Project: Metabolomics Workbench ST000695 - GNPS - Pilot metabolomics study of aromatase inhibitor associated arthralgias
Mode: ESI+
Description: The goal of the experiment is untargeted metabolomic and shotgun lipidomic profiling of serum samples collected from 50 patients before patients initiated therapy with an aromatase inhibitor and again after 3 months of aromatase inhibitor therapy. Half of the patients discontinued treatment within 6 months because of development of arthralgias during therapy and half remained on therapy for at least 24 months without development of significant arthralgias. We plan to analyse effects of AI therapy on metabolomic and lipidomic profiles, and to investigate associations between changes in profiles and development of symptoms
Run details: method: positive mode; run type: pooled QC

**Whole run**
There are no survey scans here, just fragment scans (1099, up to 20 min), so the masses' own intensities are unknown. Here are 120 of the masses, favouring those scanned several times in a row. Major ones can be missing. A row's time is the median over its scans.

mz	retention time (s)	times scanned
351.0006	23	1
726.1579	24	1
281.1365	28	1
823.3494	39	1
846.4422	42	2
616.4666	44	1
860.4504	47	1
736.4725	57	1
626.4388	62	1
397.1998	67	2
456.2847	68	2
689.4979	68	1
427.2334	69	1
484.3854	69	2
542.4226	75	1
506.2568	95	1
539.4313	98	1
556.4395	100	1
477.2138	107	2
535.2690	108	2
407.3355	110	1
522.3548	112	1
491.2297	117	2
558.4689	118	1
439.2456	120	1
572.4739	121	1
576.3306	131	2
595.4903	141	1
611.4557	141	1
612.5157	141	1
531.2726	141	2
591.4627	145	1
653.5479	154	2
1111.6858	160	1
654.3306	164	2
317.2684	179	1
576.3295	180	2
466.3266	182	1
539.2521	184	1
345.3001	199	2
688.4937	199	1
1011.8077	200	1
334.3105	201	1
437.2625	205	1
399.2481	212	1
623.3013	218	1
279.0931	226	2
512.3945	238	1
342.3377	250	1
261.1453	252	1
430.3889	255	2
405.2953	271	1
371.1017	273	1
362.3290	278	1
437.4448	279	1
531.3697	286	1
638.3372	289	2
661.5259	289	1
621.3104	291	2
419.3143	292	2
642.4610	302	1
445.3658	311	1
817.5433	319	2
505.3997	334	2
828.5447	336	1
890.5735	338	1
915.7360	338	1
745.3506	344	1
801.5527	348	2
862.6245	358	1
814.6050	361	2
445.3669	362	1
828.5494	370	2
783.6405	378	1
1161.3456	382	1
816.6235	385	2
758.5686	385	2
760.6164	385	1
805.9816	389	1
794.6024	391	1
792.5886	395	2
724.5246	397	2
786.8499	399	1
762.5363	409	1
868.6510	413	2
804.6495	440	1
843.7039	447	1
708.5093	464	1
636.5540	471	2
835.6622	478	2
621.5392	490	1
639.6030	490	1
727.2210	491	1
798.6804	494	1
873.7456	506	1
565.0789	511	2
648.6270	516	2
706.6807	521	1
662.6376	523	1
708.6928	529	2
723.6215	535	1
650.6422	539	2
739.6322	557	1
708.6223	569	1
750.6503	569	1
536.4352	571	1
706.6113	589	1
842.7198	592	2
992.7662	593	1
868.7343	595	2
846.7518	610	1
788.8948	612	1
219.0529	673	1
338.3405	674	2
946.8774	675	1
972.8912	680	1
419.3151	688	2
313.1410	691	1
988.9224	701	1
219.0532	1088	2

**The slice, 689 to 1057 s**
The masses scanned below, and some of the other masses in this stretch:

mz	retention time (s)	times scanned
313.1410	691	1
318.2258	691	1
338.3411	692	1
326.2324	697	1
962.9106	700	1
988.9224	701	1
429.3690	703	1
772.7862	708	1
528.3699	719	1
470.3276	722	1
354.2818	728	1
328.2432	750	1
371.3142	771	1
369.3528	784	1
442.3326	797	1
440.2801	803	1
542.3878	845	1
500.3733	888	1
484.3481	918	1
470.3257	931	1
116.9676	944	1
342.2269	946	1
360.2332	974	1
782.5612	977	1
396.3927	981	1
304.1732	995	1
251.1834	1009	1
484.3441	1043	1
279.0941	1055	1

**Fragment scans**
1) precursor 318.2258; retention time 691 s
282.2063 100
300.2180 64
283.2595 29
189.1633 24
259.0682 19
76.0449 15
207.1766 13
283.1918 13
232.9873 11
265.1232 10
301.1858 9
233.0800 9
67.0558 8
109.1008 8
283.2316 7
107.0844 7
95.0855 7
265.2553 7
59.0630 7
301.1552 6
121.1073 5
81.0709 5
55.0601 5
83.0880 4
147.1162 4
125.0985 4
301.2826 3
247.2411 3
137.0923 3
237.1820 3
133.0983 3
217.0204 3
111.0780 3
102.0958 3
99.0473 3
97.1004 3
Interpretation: Precursor loses H2O to 300.2180, H2O + NH3 to 283.1918, 2 H2O to 282.2063. Candidate ion formulas, none certain: C16H32NO5+, score 0.90. If right, neutral C16H31NO5, [M+H]+. If C16H32NO5+: fragments: 300.2180 C16H30NO4+, 283.1918 C16H27O4+, 282.2063 C16H28NO3+, 189.1633 C14H21+, 109.1008 C8H13+, 95.0855 C7H11+, 81.0709 C6H9+.

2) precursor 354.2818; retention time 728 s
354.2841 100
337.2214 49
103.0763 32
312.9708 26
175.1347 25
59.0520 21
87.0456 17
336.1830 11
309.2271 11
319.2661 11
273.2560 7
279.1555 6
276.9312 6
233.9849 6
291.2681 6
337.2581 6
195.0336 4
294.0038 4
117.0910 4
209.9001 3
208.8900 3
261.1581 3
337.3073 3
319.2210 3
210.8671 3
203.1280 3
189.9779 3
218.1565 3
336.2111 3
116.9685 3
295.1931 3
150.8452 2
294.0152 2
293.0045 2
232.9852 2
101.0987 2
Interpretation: Precursor loses NH3 to 337.2581, C2H7N to 309.2271. Fragments with one fitting formula: 103.0763 C5H11O2+.

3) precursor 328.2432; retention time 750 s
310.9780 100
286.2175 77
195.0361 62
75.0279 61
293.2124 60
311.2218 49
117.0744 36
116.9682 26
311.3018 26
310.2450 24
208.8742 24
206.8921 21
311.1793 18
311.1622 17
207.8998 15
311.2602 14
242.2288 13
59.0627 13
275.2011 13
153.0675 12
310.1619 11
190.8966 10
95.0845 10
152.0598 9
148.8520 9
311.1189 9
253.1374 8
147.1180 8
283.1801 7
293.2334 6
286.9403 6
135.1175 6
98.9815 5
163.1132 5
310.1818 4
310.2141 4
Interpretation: Fragments with one fitting formula: 135.1175 C10H15+.

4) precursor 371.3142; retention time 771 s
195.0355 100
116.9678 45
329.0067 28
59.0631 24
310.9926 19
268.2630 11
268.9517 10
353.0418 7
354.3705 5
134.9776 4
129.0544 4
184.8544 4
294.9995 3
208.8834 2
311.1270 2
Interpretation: Best ion formula, uncertain: C22H43O4+. This spectrum alone may not be enough to confirm it. Much of the strong signal is not assigned to this ion.

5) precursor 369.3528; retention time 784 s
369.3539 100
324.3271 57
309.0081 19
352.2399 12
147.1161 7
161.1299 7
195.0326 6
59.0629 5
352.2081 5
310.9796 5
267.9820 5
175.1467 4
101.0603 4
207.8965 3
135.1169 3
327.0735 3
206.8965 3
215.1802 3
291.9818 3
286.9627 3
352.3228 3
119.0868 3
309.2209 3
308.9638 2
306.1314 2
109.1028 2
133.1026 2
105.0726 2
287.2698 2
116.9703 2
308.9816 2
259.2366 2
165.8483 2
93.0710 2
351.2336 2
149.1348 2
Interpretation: Fragments with one fitting formula: 135.1169 C10H15+, 101.0603 C5H9O2+.

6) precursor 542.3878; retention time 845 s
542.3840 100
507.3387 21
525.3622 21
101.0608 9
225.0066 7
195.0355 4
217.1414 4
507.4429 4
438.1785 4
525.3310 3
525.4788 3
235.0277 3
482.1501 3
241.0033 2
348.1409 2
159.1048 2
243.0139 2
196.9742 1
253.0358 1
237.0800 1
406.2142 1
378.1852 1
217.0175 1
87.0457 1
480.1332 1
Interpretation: Precursor loses NH3 to 525.3622. Fragments with one fitting formula: 101.0608 C5H9O2+.

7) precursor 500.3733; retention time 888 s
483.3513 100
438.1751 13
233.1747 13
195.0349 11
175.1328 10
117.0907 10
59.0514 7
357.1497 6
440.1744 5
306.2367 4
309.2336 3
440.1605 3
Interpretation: Tentatively PPG (8), CC(O)COC(C)COC(C)COC(C)COC(C)COC(C)COC(C)COC(C)CO or a related isomer (C24H50O9, [M+NH4]+). Estimated probability 0.65. Likely class: Organooxygen compounds.
Ranked candidates for C24H50O9 [M+NH4]+: PPG (8), CC(O)COC(C)COC(C)COC(C)COC(C)COC(C)COC(C)COC(C)CO, p=9%; CC(O)COC(C)COC(C)COC(C)COCC(C)OCC(C)OCC(C)OCC(C)O, p=7%; OCCCOCCCOCCCOCCCOCCCOCCCOCCCOCCCO, p=6%; something else, p=78%
Fragment ions: 117.0907 C6H13O2+; 175.1328 C9H19O3+; 233.1747 C12H25O4+; 483.3513 C24H51O9+ loss of NH3

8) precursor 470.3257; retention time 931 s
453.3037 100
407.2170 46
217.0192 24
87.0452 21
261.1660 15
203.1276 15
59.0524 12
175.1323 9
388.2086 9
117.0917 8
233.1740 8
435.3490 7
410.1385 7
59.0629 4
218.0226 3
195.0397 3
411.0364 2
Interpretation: Precursor loses NH3 to 453.3037. Fragments with one fitting formula: 117.0917 C6H13O2+, 87.0452 C4H7O2+.

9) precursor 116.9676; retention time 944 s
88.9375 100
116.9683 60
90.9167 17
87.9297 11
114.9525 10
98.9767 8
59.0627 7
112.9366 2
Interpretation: Likely inorganic or metal-containing ion. Estimated probability 0.80.

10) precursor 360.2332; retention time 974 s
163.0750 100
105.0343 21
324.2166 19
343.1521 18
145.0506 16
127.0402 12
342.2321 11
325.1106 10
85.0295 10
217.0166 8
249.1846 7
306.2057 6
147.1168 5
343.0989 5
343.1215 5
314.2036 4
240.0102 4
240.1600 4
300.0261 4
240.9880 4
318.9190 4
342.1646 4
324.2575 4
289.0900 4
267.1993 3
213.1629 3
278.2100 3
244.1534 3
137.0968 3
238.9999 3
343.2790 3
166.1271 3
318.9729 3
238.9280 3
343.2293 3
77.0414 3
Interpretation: Fragments with one fitting formula: 147.1168 C11H15+, 85.0295 C4H5O2+.

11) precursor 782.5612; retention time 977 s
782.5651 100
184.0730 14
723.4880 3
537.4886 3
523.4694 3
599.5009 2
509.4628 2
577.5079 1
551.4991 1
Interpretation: Best ion formula, uncertain: C42H82NNaO8P+. Estimated probability 0.86. Likely class: Glycerophospholipids.

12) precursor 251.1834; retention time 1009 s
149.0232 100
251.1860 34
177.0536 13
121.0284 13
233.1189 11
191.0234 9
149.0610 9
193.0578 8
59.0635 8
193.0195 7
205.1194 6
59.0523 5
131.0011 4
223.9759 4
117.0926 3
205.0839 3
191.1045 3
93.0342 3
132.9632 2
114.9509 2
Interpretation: Best ion formula, uncertain: C12H27O5+. This spectrum alone may not be enough to confirm it. Much of the strong signal is not assigned to this ion.

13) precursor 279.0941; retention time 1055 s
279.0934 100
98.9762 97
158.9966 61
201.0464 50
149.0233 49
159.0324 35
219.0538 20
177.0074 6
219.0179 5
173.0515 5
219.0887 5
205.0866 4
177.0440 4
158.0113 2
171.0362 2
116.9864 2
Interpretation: The ion is C18H16OP+. Much of the strong signal is not assigned to this ion.

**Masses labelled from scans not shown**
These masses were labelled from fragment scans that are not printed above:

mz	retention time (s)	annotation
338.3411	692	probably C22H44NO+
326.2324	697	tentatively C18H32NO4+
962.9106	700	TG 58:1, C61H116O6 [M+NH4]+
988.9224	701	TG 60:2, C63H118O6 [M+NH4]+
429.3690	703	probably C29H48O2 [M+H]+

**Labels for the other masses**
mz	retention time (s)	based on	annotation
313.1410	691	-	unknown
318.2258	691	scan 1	unknown
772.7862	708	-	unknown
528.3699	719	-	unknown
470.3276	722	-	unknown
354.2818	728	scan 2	unknown
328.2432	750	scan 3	unknown
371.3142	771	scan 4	tentatively C22H43O4+ (the spectrum may be mixed)
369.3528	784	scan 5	unknown
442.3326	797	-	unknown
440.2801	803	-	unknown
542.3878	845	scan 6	unknown
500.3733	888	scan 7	tentatively PPG (8) or an isomer, C24H50O9 [M+NH4]+, usually a lab contaminant
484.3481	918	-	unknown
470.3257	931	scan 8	unknown
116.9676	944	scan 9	probably an inorganic or metal-containing ion
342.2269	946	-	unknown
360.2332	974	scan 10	unknown
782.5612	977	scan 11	tentatively C42H82NNaO8P+
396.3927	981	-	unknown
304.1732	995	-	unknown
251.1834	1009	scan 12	tentatively C12H27O5+ (the spectrum may be mixed)
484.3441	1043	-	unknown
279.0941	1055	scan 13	probably C18H16OP+ (the spectrum may be mixed)